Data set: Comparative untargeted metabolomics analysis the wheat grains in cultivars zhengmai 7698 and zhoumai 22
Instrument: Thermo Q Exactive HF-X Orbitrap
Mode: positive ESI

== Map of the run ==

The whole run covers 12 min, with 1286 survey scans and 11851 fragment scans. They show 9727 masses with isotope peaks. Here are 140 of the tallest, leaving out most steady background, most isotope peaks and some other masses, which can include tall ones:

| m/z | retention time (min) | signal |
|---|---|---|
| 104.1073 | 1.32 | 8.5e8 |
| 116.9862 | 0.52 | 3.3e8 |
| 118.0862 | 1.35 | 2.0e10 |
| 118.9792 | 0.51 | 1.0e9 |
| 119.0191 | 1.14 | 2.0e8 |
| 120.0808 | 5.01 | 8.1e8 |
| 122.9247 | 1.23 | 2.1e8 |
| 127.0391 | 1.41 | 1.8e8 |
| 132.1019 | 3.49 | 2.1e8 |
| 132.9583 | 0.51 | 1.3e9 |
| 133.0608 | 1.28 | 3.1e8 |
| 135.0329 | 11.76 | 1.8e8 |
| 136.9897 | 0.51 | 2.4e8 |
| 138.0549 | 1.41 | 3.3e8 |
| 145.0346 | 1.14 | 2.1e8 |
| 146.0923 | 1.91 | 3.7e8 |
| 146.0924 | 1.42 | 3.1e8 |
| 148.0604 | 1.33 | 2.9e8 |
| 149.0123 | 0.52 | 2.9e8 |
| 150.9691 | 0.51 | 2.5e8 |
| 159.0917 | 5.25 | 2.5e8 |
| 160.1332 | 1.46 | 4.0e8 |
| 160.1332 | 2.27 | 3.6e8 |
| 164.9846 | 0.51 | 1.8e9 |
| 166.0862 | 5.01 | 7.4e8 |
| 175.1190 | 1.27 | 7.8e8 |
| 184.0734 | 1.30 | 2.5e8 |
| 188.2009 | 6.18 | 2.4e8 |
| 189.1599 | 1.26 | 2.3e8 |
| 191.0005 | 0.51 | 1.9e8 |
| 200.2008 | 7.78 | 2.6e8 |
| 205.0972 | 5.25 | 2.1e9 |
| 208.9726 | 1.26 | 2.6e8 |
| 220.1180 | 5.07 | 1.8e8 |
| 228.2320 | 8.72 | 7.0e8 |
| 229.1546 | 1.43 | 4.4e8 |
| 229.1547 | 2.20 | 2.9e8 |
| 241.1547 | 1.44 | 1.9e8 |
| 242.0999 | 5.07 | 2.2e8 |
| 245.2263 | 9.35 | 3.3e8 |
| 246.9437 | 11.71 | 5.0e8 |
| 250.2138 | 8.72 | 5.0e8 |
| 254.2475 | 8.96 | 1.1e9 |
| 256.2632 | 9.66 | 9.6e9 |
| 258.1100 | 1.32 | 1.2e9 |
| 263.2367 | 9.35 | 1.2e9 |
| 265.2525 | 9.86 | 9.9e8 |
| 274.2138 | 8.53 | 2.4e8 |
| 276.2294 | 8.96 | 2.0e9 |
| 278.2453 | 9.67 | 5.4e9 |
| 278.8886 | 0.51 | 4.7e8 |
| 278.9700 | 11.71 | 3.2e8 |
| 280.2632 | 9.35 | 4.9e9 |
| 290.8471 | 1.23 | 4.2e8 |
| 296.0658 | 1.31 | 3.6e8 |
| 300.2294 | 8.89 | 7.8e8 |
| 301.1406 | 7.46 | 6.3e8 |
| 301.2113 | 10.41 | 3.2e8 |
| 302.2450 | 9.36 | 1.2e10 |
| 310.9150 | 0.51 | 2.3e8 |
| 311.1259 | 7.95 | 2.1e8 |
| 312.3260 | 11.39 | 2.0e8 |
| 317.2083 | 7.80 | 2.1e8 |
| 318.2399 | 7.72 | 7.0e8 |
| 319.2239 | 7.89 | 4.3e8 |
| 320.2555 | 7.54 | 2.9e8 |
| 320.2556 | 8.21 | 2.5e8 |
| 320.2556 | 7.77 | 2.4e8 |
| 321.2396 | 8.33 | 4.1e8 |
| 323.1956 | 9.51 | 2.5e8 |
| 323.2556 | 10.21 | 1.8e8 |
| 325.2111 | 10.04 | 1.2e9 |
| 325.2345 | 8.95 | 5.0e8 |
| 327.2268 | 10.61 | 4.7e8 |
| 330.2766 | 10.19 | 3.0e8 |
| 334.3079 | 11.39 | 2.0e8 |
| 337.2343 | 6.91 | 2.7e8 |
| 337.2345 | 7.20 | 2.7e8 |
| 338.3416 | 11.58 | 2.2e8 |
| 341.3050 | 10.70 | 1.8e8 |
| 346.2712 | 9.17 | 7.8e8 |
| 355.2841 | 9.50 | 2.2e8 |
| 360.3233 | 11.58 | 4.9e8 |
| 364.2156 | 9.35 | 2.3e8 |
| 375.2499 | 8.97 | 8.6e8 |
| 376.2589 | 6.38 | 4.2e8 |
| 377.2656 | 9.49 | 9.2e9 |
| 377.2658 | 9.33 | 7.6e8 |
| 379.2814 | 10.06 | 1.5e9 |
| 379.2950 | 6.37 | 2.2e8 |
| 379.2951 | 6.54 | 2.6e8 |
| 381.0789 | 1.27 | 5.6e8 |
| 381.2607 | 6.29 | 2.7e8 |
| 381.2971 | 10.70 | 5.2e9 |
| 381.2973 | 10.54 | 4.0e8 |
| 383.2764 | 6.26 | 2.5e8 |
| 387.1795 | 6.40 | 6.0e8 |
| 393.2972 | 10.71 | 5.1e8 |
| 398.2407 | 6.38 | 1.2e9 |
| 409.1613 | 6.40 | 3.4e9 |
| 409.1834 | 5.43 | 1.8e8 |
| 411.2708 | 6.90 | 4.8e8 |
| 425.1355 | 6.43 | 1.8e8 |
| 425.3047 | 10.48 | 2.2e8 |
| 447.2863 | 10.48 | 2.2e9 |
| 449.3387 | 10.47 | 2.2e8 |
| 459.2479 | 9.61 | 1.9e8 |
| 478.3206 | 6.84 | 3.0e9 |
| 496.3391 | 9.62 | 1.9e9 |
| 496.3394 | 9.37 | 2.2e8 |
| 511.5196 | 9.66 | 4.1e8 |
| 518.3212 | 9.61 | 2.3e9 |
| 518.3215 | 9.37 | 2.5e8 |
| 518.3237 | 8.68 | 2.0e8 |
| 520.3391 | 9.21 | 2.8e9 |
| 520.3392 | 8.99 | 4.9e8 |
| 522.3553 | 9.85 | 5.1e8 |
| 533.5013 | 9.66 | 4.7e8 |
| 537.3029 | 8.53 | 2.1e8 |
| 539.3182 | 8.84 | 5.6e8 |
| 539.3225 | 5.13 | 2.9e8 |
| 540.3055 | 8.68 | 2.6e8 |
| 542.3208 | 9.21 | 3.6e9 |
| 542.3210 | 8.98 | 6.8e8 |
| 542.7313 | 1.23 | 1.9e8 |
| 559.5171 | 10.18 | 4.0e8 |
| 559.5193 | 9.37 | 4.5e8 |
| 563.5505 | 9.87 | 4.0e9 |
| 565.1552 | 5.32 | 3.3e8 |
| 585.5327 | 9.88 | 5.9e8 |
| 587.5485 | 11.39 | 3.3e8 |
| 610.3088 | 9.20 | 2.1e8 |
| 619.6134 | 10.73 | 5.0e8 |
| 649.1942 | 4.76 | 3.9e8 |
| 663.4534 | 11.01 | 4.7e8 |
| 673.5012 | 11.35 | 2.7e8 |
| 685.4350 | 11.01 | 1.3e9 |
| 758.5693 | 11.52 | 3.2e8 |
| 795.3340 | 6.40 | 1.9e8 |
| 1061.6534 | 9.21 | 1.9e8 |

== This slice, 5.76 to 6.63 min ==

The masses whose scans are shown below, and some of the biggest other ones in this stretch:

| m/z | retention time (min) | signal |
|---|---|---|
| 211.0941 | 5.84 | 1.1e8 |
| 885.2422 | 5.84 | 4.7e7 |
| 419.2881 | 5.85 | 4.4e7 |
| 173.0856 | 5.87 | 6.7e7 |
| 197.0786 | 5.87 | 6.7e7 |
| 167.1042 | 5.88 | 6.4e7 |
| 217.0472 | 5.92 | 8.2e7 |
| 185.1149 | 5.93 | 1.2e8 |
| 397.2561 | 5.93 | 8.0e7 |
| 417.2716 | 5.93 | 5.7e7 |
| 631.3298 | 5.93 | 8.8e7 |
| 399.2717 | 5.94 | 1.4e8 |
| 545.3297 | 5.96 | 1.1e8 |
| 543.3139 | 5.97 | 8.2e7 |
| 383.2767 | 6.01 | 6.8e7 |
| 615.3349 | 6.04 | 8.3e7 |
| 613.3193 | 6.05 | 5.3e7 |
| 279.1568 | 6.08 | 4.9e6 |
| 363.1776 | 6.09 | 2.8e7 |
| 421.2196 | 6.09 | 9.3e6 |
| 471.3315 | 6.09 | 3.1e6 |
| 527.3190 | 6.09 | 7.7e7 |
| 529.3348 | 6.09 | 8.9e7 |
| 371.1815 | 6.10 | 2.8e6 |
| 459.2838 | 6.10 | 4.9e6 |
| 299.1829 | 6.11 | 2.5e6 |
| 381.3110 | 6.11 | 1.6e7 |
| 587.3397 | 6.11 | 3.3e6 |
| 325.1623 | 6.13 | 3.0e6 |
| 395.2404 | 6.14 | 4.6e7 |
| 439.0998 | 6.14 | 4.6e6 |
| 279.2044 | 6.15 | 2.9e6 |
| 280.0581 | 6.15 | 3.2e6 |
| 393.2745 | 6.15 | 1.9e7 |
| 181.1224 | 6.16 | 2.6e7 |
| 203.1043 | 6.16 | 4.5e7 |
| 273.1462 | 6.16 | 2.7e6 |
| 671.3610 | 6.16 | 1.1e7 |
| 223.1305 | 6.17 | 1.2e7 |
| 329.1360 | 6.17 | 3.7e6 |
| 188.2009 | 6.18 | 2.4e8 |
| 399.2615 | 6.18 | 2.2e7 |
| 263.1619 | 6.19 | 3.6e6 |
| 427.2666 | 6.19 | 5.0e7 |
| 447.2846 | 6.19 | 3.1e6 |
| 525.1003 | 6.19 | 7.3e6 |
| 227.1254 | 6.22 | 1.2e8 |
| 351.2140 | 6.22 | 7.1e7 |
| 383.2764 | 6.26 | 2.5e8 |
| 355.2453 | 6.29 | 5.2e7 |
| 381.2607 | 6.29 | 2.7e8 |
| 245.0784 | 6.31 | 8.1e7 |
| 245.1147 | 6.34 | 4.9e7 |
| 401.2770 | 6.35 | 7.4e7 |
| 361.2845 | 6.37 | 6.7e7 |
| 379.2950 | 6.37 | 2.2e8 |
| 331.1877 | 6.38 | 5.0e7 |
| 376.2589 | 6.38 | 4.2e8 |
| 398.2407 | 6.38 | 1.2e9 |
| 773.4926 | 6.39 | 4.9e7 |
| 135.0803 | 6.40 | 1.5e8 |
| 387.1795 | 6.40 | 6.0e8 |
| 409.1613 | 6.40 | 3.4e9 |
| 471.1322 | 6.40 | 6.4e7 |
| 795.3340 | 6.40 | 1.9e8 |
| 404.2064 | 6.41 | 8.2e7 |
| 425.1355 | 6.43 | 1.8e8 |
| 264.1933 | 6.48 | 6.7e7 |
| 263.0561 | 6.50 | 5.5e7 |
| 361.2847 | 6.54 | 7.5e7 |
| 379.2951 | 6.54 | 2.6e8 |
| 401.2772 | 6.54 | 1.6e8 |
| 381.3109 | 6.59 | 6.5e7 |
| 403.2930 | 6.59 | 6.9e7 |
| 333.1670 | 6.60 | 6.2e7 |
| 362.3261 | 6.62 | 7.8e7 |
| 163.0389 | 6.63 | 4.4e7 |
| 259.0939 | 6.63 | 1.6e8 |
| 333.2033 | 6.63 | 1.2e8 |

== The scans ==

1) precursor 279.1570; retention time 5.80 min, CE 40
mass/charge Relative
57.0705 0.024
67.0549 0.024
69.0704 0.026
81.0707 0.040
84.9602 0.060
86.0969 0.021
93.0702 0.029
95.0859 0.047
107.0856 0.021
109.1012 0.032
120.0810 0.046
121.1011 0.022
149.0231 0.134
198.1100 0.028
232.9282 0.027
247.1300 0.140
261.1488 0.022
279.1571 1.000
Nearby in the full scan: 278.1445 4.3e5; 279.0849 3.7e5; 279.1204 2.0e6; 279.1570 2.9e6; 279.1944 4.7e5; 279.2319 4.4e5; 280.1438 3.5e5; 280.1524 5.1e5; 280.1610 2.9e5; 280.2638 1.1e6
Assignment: Small ions: 121.1011 C9H13+, 120.0810 C8H10N+, 109.1012 C8H13+, 107.0856 C8H11+, 95.0859 C7H11+, 93.0702 C7H9+, 86.0969 C5H12N+, 81.0707 C6H9+, 69.0704 C5H9+, 67.0549 C5H7+, 57.0705 C4H9+. Often a marker: 120.0810 (phenylalanine immonium), 86.0969 (leucine or isoleucine immonium); isomers are possible. No formula scored well. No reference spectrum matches. The spectrum may be mixed.

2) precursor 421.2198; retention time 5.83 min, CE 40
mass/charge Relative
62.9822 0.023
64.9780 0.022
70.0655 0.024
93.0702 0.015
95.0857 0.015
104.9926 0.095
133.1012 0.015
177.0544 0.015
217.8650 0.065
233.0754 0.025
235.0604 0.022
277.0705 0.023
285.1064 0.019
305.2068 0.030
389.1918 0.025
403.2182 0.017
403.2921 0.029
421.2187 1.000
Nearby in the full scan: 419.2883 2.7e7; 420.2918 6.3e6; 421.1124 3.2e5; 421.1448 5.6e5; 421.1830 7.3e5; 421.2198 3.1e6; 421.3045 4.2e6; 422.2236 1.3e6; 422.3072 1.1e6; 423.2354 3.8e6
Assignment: Small ions: 133.1012 C10H13+, 95.0857 C7H11+, 93.0702 C7H9+, 70.0655 C4H8N+. Often a marker: 70.0655 (proline immonium); isomers are possible. No formula scored well. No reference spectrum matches. The spectrum may be mixed.

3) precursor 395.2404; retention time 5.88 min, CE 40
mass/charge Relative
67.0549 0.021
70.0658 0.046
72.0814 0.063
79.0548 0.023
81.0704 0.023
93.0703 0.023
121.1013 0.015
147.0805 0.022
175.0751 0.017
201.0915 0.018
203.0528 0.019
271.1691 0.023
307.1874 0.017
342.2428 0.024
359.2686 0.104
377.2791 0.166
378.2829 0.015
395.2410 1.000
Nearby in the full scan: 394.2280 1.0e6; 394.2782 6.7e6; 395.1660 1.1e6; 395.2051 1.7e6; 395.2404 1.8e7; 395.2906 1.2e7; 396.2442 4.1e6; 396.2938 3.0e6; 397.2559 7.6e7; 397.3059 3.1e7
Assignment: Small ions: 121.1013 C9H13+, 93.0703 C7H9+, 81.0704 C6H9+, 79.0548 C6H7+, 72.0814 C4H10N+, 70.0658 C4H8N+, 67.0549 C5H7+. Often a marker: 70.0658 (proline immonium); isomers are possible. No formula scored well. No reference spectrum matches.

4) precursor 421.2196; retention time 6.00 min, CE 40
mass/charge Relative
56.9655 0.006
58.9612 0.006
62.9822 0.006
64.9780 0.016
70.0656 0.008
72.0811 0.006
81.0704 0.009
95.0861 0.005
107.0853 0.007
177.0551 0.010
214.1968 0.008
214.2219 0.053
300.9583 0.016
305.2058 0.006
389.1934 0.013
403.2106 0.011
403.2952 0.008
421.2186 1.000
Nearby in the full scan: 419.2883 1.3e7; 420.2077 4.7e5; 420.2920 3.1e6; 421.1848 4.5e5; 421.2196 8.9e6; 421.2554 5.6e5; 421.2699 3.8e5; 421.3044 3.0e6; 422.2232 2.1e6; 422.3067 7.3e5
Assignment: Losses from the precursor: H2O to 403.2106, CH4O to 389.1934. Small ions: 107.0853 C8H11+, 95.0861 C7H11+, 81.0704 C6H9+, 72.0811 C4H10N+, 70.0656 C4H8N+. No formula scored well. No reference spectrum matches.

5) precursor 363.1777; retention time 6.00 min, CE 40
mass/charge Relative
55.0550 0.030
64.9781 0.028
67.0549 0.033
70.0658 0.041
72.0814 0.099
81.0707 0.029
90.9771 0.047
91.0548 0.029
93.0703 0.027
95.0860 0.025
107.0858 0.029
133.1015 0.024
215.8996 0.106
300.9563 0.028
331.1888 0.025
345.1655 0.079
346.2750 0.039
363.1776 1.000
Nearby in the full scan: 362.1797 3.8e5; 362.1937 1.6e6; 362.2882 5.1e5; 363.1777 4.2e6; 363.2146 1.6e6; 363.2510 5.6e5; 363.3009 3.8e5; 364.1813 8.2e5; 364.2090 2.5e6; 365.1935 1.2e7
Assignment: Small ions: 133.1015 C10H13+, 107.0858 C8H11+, 95.0860 C7H11+, 93.0703 C7H9+, 91.0548 C7H7+, 81.0707 C6H9+, 72.0814 C4H10N+, 70.0658 C4H8N+, 67.0549 C5H7+, 55.0550 C4H7+. Often a marker: 91.0548 (benzyl or tropylium), 70.0658 (proline immonium); isomers are possible. No formula scored well. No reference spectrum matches.

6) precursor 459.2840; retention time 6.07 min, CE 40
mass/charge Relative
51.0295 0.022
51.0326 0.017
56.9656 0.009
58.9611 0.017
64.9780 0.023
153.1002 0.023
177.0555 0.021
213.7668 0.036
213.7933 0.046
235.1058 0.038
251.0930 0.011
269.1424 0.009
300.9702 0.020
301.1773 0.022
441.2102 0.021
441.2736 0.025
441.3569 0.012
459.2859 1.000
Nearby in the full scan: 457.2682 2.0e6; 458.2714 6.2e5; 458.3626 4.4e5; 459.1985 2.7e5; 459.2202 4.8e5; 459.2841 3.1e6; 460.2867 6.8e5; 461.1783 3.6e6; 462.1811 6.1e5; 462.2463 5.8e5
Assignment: Losses from the precursor: H2O to 441.2736. No formula scored well. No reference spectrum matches.

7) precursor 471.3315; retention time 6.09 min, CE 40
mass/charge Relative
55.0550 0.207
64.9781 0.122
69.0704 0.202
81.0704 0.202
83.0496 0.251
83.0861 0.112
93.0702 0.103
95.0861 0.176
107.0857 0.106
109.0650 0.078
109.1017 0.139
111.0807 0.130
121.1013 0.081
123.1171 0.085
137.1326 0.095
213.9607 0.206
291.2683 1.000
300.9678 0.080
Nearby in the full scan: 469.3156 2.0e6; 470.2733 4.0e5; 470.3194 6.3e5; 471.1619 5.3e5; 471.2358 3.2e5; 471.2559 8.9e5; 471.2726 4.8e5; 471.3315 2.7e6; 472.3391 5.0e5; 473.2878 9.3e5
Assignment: Losses from the precursor: C6H12O6 to 291.2683. Formula candidates: C26H47O7+ 0.76. Top candidate: [M+H]+ of C26H46O7. Under C26H47O7+: assigned product ions: 291.2683 C20H35O+, 137.1326 C10H17+, 123.1171 C9H15+, 121.1013 C9H13+, 111.0807 C7H11O+, 109.1017 C8H13+, 109.0650 C7H9O+, 107.0857 C8H11+, 95.0861 C7H11+, 93.0702 C7H9+, 83.0861 C6H11+, 83.0496 C5H7O+, 81.0704 C6H9+, 69.0704 C5H9+, 55.0550 C4H7+. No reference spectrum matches.

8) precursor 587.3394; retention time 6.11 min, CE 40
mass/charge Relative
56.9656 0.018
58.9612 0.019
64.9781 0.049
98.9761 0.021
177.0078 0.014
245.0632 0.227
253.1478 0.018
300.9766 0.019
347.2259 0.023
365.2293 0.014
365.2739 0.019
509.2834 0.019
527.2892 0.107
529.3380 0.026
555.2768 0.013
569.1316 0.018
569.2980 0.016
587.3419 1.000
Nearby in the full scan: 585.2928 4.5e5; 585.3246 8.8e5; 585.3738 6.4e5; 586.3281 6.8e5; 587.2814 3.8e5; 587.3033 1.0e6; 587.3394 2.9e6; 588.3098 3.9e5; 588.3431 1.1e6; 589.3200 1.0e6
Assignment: No formula scored well. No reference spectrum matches.

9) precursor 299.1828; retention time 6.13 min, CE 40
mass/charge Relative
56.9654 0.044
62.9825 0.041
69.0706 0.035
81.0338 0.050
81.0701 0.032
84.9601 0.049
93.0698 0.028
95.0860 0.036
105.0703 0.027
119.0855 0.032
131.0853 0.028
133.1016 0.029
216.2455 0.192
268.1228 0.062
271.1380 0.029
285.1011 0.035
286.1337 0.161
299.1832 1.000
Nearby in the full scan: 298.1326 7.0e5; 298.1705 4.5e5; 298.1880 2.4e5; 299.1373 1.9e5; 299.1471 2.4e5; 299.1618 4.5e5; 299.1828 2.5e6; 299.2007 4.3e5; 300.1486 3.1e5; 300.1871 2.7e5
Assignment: Tentative composition C14H28NaO5+. This ion alone may not settle the call.

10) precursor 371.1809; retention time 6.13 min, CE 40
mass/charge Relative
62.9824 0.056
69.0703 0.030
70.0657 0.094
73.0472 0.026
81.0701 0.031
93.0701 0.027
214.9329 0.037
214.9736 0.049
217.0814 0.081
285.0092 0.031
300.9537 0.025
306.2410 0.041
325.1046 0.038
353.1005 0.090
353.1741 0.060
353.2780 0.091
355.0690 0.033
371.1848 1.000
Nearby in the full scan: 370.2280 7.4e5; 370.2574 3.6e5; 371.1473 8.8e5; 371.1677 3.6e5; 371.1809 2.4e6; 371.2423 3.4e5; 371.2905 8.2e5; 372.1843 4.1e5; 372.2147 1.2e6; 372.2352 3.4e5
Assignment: Small ions: 93.0701 C7H9+, 81.0701 C6H9+, 70.0657 C4H8N+, 69.0703 C5H9+. Often a marker: 70.0657 (proline immonium); isomers are possible. No formula scored well. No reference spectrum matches. The spectrum may be mixed.

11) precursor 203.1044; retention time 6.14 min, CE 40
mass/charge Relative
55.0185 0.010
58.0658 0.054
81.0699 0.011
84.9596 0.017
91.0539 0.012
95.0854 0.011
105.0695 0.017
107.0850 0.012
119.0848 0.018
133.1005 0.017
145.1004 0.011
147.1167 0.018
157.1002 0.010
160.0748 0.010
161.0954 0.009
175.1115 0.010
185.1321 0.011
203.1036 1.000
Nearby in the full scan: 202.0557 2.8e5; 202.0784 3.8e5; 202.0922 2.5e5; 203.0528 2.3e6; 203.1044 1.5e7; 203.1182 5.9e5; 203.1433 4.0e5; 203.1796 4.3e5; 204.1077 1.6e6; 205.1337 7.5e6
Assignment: Composition C11H16NaO2+; not identified further. This ion alone may not settle the call.

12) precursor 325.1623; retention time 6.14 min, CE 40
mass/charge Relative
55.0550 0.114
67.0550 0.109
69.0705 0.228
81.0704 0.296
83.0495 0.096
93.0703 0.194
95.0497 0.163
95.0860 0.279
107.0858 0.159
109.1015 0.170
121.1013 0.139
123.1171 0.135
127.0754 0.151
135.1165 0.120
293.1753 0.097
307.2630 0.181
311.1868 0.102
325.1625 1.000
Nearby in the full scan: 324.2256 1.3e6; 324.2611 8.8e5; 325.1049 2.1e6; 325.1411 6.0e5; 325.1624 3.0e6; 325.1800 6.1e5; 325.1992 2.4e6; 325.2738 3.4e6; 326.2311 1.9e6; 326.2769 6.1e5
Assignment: Ion C15H26NaO6+, likely [M+Na]+ of C15H26O6; structure open. The spectrum may be mixed.
Annotated peaks:
- m/z 325.1625 C15H26NaO6+ precursor
- m/z 135.1165 C10H15+
- m/z 127.0754 C7H11O2+
- m/z 123.1171 C9H15+
- m/z 121.1013 C9H13+
- m/z 109.1015 C8H13+
- m/z 107.0858 C8H11+
- m/z 95.0860 C7H11+
- m/z 95.0497 C6H7O+
- m/z 93.0703 C7H9+
- m/z 83.0495 C5H7O+
- m/z 81.0704 C6H9+
- m/z 69.0705 C5H9+
- m/z 67.0550 C5H7+
- m/z 55.0550 C4H7+

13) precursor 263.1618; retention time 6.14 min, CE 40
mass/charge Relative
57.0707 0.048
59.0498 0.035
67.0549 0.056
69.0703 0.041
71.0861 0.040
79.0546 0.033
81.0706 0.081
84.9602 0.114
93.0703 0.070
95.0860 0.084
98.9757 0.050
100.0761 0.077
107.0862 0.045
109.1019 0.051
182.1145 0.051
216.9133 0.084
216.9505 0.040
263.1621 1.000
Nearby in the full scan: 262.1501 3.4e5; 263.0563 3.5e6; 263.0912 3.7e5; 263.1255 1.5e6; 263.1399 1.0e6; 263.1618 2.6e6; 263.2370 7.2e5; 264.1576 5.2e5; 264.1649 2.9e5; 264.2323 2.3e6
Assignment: Tentative composition C14H24NaO3+. The spectrum may be mixed.
Annotated peaks:
- m/z 263.1621 C14H24NaO3+ precursor
- m/z 109.1019 C8H13+
- m/z 107.0862 C8H11+
- m/z 95.0860 C7H11+
- m/z 93.0703 C7H9+
- m/z 81.0706 C6H9+
- m/z 79.0546 C6H7+
- m/z 71.0861 C5H11+
- m/z 69.0703 C5H9+
- m/z 67.0549 C5H7+
- m/z 59.0498 C3H7O+
- m/z 57.0707 C4H9+

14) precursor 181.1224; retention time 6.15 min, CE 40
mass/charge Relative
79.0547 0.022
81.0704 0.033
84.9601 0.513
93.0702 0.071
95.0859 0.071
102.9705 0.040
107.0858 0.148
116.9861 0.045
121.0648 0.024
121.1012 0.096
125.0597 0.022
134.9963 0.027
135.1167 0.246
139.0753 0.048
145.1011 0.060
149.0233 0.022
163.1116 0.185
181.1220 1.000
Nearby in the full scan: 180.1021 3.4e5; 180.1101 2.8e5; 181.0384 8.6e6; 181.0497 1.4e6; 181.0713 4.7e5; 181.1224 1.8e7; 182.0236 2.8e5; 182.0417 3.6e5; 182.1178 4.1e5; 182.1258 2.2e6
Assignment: [M+H]+ of C11H16O2; best candidate, uncertain: Dihydroactinidiolide, CC1(C)CCCC2(C)OC(=O)C=C12.
Structure candidates for C11H16O2 [M+H]+, most likely first:
- Dihydroactinidiolide, CC1(C)CCCC2(C)OC(=O)C=C12 57%
- 6,6,8-trimethyl-2-oxabicyclo[3.3.1]non-7-en-3-one, CC1=CC(C)(C)C2CC(=O)OC1C2 5%
- CC1=C(C)C2(C)CC(=O)OC2(C)C1 3%
- 2-(3,3-dimethyl-2-bicyclo[2.2.1]heptanylidene)acetic acid, CC1(C)C(=CC(=O)O)C2CCC1C2 3%
- none of these 32%
Annotated peaks:
- m/z 181.1220 C11H17O2+ precursor
- m/z 163.1116 C11H15O+ (H2O lost)
- m/z 145.1011 C11H13+ (2 H2O lost)
- m/z 139.0753 C8H11O2+ (C3H6 lost)
- m/z 135.1167 C10H15+ (CH2O2 lost)
- m/z 125.0597 C7H9O2+ (C4H8 lost)
- m/z 121.1012 C9H13+ (C2H4O2 lost)
- m/z 121.0648 C8H9O+ (C3H8O lost)
- m/z 107.0858 C8H11+ (C3H6O2 lost)
- m/z 95.0859 C7H11+ (C4H6O2 lost)
- m/z 93.0702 C7H9+ (C4H8O2 lost)
- m/z 81.0704 C6H9+
- m/z 79.0547 C6H7+

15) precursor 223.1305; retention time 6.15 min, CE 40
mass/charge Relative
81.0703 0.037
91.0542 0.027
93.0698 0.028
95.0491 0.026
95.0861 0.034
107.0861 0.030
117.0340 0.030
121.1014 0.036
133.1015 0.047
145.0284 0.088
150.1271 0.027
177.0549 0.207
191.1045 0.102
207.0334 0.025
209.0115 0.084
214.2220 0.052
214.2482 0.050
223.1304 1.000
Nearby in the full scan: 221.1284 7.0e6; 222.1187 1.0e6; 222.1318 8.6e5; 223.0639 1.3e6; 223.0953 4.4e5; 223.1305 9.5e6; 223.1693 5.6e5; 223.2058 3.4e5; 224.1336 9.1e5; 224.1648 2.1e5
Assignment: Tentative composition C11H20NaO3+. This ion alone may not settle the call.

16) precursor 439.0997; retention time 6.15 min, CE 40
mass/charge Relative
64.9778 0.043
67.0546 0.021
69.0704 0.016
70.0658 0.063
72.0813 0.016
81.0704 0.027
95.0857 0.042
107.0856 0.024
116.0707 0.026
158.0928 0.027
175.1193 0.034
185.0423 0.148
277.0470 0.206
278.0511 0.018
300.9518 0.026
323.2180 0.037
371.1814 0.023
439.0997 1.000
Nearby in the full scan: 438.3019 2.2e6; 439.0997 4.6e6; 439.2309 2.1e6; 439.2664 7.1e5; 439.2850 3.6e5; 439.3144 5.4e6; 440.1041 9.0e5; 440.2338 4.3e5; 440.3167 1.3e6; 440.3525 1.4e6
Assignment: Losses from the precursor: C6H10O5 to 277.0470. Small ions: 158.0928 C6H12N3O2+, 116.0707 C5H10NO2+, 107.0856 C8H11+, 95.0857 C7H11+, 81.0704 C6H9+, 72.0813 C4H10N+, 70.0658 C4H8N+, 69.0704 C5H9+, 67.0546 C5H7+. Often a marker: 70.0658 (proline immonium); isomers are possible. No formula scored well. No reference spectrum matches. The spectrum may be mixed.

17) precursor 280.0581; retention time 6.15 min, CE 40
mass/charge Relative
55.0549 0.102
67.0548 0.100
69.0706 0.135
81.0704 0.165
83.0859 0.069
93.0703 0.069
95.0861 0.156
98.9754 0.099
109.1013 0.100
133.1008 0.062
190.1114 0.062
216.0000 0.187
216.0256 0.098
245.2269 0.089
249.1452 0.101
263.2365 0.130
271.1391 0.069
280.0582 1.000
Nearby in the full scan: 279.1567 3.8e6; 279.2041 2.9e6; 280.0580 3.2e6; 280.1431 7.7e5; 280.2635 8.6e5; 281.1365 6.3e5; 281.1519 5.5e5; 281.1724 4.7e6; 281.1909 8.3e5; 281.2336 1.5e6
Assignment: Small ions: 95.0861 C7H11+, 93.0703 C7H9+, 83.0859 C6H11+, 81.0704 C6H9+, 69.0706 C5H9+, 67.0548 C5H7+, 55.0549 C4H7+. No formula scored well. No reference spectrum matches. The spectrum may be mixed.

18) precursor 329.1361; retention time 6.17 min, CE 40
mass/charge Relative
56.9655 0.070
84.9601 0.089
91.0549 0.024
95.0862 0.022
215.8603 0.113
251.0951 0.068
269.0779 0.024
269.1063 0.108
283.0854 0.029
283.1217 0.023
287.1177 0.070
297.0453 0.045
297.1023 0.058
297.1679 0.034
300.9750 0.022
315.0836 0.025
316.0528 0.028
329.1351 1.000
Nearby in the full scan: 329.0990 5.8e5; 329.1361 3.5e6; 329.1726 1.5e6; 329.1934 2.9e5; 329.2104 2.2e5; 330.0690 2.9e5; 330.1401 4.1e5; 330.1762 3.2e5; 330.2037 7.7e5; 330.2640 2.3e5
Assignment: Tentative composition C17H22NaO5+. This ion alone may not settle the call.

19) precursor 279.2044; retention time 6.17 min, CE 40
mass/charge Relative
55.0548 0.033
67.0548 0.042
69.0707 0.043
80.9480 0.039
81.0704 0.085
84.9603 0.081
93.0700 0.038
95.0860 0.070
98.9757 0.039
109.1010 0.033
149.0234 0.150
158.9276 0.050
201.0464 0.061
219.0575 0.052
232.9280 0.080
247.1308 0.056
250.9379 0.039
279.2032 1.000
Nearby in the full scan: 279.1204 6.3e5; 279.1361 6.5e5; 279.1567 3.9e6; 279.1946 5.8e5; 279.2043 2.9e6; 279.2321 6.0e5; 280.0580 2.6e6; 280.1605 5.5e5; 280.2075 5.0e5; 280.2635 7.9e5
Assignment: Small ions: 109.1010 C8H13+, 95.0860 C7H11+, 81.0704 C6H9+, 69.0707 C5H9+, 67.0548 C5H7+, 55.0548 C4H7+. No formula scored well. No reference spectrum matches. The spectrum may be mixed.

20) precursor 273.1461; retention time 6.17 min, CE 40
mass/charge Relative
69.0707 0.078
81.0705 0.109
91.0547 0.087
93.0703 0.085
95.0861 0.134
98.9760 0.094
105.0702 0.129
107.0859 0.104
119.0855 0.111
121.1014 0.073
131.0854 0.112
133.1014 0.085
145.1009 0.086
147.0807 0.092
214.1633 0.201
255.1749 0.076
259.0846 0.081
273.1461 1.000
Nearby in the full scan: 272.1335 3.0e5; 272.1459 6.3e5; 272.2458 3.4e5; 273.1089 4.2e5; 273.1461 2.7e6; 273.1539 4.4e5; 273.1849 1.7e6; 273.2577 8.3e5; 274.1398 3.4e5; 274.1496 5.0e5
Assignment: Ion C15H22NaO3+, likely [M+Na]+ of C15H22O3; structure open. The spectrum may be mixed.
Annotated peaks:
- m/z 273.1461 C15H22NaO3+ precursor
- m/z 147.0807 C10H11O+
- m/z 145.1009 C11H13+
- m/z 133.1014 C10H13+
- m/z 131.0854 C10H11+
- m/z 121.1014 C9H13+
- m/z 119.0855 C9H11+
- m/z 107.0859 C8H11+
- m/z 105.0702 C8H9+
- m/z 95.0861 C7H11+
- m/z 93.0703 C7H9+
- m/z 91.0547 C7H7+
- m/z 81.0705 C6H9+
- m/z 69.0707 C5H9+

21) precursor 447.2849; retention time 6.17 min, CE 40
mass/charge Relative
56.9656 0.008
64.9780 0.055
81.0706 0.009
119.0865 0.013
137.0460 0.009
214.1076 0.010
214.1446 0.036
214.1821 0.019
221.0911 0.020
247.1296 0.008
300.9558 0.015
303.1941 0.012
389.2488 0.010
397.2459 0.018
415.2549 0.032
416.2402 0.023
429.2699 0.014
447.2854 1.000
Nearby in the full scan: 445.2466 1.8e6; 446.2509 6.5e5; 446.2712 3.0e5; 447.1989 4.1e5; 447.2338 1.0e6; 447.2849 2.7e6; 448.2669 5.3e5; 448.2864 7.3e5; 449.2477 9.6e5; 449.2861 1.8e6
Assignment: Tentative composition C25H39N2O5+.

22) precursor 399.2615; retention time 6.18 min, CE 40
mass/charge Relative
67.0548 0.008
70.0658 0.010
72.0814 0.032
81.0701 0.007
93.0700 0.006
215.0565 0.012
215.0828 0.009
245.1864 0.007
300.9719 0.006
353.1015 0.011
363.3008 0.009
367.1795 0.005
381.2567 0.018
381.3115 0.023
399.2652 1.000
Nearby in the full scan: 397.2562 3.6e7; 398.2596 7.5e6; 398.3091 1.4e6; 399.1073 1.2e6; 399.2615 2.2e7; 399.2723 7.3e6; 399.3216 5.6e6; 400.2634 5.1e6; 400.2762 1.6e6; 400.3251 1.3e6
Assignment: Small ions: 93.0700 C7H9+, 81.0701 C6H9+, 72.0814 C4H10N+, 70.0658 C4H8N+, 67.0548 C5H7+. Often a marker: 70.0658 (proline immonium); isomers are possible. No formula scored well. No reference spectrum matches.

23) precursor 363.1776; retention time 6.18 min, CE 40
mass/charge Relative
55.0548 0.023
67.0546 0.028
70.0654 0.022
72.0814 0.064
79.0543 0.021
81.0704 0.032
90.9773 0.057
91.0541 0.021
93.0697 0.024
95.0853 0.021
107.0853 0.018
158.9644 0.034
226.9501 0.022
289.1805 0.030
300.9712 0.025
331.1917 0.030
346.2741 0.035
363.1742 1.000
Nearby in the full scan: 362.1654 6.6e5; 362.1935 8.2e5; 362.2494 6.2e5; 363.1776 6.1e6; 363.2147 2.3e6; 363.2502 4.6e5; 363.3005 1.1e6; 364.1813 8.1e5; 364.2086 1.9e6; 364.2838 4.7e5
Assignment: Small ions: 107.0853 C8H11+, 95.0853 C7H11+, 93.0697 C7H9+, 91.0541 C7H7+, 81.0704 C6H9+, 79.0543 C6H7+, 72.0814 C4H10N+, 70.0654 C4H8N+, 67.0546 C5H7+, 55.0548 C4H7+. Often a marker: 91.0541 (benzyl or tropylium), 70.0654 (proline immonium); isomers are possible. No formula scored well. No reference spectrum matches.

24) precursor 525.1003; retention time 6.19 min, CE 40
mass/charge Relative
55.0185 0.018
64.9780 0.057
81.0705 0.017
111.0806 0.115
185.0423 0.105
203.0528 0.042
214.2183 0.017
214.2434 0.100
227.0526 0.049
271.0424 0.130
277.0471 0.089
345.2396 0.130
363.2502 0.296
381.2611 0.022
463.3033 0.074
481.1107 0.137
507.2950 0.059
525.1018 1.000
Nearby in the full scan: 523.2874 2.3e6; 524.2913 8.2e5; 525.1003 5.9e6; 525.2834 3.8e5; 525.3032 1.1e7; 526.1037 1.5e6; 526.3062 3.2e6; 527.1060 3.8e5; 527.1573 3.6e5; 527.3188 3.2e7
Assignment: Ion C24H22NaO12+, likely [M+Na]+ of C24H22O12; structure open. The spectrum may be mixed.

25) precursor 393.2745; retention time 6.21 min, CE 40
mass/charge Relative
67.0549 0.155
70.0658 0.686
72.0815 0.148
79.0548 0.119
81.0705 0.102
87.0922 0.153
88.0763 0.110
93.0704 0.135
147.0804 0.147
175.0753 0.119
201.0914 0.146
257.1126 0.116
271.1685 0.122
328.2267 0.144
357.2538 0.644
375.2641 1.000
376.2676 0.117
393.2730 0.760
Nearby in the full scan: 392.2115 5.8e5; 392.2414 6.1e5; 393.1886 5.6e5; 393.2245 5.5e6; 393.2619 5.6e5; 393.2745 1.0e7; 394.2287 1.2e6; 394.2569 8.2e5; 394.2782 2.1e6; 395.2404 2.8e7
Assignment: Composition C22H37N2O4+; not identified further.
Annotated peaks:
- m/z 393.2730 C22H37N2O4+ precursor
- m/z 375.2641 C22H35N2O3+ (H2O lost)
- m/z 357.2538 C22H33N2O2+ (2 H2O lost)
- m/z 328.2267 C21H30NO2+
- m/z 201.0914 C13H13O2+
- m/z 175.0753 C11H11O2+
- m/z 147.0804 C10H11O+
- m/z 93.0704 C7H9+
- m/z 88.0763 C4H10NO+
- m/z 87.0922 C4H11N2+
- m/z 81.0705 C6H9+
- m/z 79.0548 C6H7+
- m/z 72.0815 C4H10N+
- m/z 70.0658 C4H8N+
- m/z 67.0549 C5H7+

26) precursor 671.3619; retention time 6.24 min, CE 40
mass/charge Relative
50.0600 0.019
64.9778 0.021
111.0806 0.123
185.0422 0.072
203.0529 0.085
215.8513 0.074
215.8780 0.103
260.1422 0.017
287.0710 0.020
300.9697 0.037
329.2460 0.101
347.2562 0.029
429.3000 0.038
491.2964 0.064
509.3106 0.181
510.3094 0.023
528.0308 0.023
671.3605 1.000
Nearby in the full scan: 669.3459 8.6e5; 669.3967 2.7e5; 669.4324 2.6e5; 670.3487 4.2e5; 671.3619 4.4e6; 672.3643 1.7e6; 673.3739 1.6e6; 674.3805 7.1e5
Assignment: Tentative composition C32H56NaO13+.
Annotated peaks:
- m/z 671.3605 C32H56NaO13+ precursor
- m/z 509.3106 C26H46NaO8+
- m/z 429.3000 C25H42NaO4+
- m/z 347.2562 C20H36NaO3+
- m/z 329.2460 C20H34NaO2+
- m/z 287.0710 C19H11O3+
- m/z 203.0529 C6H12NaO6+
- m/z 185.0422 C6H10NaO5+
- m/z 111.0806 C7H11O+

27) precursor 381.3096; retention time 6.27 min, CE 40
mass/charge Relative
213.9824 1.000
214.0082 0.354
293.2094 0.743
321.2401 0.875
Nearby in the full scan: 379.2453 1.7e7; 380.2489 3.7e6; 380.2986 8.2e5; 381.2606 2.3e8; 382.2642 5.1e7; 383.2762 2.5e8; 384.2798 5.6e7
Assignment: Composition C22H41N2O3+; not identified further. A better scan would help confirm this. The spectrum may be mixed.

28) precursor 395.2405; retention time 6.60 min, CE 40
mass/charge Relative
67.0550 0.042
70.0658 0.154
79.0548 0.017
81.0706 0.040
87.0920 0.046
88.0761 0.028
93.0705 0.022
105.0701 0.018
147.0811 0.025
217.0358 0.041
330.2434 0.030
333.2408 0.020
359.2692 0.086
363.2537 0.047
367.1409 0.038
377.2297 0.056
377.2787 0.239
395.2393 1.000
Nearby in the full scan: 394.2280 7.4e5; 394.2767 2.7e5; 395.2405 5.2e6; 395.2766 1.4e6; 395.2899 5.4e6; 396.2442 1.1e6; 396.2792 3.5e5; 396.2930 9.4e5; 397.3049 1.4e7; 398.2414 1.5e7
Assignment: Small ions: 105.0701 C8H9+, 93.0705 C7H9+, 88.0761 C4H10NO+, 87.0920 C4H11N2+, 81.0706 C6H9+, 79.0548 C6H7+, 70.0658 C4H8N+, 67.0550 C5H7+. Often a marker: 70.0658 (proline immonium); isomers are possible. No formula scored well. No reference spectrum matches. The spectrum may be mixed.

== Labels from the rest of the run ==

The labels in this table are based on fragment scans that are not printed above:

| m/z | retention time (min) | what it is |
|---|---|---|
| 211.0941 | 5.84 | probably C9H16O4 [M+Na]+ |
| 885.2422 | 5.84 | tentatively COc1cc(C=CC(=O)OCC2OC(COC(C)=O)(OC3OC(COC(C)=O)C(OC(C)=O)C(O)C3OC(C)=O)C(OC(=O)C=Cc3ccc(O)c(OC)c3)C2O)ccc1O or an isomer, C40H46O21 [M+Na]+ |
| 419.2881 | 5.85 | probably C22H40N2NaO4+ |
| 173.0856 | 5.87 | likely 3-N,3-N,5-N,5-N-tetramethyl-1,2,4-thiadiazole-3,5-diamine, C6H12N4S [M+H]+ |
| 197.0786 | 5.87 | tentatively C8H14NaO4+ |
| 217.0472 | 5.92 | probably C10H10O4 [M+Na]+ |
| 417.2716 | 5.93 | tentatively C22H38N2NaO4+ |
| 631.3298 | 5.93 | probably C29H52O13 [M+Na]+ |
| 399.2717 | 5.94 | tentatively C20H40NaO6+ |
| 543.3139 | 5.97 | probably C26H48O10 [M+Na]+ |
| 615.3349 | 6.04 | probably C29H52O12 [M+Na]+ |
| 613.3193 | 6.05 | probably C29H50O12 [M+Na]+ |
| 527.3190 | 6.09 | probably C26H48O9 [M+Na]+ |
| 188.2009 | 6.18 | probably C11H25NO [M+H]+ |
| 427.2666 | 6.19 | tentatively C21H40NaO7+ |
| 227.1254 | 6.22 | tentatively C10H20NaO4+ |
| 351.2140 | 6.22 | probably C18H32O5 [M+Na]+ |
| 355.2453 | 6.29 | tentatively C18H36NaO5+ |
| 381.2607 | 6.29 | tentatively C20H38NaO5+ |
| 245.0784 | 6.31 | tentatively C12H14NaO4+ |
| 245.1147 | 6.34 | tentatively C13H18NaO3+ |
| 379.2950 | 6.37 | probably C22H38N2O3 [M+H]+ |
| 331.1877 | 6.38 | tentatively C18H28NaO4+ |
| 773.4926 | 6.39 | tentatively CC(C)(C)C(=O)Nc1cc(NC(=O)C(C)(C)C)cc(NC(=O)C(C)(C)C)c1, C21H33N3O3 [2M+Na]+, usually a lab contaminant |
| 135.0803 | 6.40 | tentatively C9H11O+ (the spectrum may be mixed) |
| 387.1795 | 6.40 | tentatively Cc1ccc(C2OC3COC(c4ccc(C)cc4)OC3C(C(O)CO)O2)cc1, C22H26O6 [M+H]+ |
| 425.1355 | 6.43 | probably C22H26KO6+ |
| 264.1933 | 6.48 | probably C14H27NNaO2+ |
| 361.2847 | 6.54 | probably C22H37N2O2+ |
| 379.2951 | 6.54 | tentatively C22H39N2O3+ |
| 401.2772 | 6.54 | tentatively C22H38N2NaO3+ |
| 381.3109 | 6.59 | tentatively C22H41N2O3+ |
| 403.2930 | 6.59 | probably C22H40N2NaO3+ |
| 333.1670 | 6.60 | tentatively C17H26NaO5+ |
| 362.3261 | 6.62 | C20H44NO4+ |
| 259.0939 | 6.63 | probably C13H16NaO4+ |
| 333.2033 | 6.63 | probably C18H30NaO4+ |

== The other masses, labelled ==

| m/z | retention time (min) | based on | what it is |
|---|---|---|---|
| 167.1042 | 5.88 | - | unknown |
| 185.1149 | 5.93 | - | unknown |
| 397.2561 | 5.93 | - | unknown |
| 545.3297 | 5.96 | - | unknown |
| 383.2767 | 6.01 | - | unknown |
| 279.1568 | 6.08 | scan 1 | unknown |
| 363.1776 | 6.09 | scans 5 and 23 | unknown |
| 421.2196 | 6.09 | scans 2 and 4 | unknown |
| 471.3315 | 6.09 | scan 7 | unknown |
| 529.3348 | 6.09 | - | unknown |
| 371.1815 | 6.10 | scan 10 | unknown |
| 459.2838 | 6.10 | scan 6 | unknown |
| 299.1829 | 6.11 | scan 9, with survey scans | probably an isotope peak of 297.1856, and not the ion that its scan alone suggests |
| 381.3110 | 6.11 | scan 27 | probably C22H41N2O3+ (the spectrum may be mixed) |
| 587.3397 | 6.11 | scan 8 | unknown |
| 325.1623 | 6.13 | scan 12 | probably C15H26O6 [M+Na]+ (the spectrum may be mixed) |
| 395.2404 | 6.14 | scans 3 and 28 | unknown |
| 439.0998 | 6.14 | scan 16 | unknown |
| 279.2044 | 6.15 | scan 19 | unknown |
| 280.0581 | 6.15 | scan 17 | unknown |
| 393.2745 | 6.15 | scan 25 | C22H37N2O4+ |
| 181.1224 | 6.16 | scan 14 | tentatively Dihydroactinidiolide, C11H16O2 [M+H]+ |
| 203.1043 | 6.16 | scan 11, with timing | probably [M+Na]+ of the molecule that gives 181.1224 (tentatively Dihydroactinidiolide) |
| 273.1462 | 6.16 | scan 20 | probably C15H22O3 [M+Na]+ (the spectrum may be mixed) |
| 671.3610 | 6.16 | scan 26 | tentatively C32H56NaO13+ |
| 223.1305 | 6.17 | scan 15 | tentatively C11H20NaO3+ |
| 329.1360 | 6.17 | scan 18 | tentatively C17H22NaO5+ |
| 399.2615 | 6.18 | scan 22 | unknown |
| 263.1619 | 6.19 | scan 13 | tentatively C14H24NaO3+ (the spectrum may be mixed) |
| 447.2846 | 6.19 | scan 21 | tentatively C25H39N2O5+ |
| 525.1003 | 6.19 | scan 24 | probably C24H22O12 [M+Na]+ (the spectrum may be mixed) |
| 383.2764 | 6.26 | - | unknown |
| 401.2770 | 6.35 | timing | probably [M+Na]+ of the molecule that gives 379.2950 (C22H38N2O3) |
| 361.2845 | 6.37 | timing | probably [M+H-H2O]+ of the molecule that gives 379.2950 (C22H38N2O3) |
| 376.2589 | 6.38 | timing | probably [M+H]+ of the molecule that gives 773.4926 (C21H33N3O3), usually a lab contaminant |
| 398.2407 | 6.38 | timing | probably [M+Na]+ of the molecule that gives 773.4926 (C21H33N3O3), usually a lab contaminant |
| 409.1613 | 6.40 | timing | probably [M+Na]+ of the molecule that gives 387.1795 (C22H26O6) |
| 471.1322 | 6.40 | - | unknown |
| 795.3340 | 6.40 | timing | probably [2M+Na]+ of the molecule that gives 387.1795 (C22H26O6) |
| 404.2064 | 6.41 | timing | probably [M+NH4]+ of the molecule that gives 387.1795 (C22H26O6) |
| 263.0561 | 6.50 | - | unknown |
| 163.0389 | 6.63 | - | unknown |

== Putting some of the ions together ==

- At 6.16 min, 2 masses probably come from one molecule, tentatively Dihydroactinidiolide (C11H16O2): 181.1224 [M+H]+ and 203.1043 [M+Na]+.
- At 6.37 min, 3 masses probably come from one molecule, C22H38N2O3: 379.2950 [M+H]+, 401.2770 [M+Na]+ and 361.2845 [M+H-H2O]+.
- At 6.39 min, 3 masses probably come from one molecule, tentatively CC(C)(C)C(=O)Nc1cc(NC(=O)C(C)(C)C)cc(NC(=O)C(C)(C)C)c1 (C21H33N3O3), usually a lab contaminant: 773.4926 [2M+Na]+, 376.2589 [M+H]+ and 398.2407 [M+Na]+.
- At 6.40 min, 4 masses probably come from one molecule, tentatively Cc1ccc(C2OC3COC(c4ccc(C)cc4)OC3C(C(O)CO)O2)cc1 (C22H26O6): 387.1795 [M+H]+, 409.1613 [M+Na]+, 404.2064 [M+NH4]+ and 795.3340 [2M+Na]+.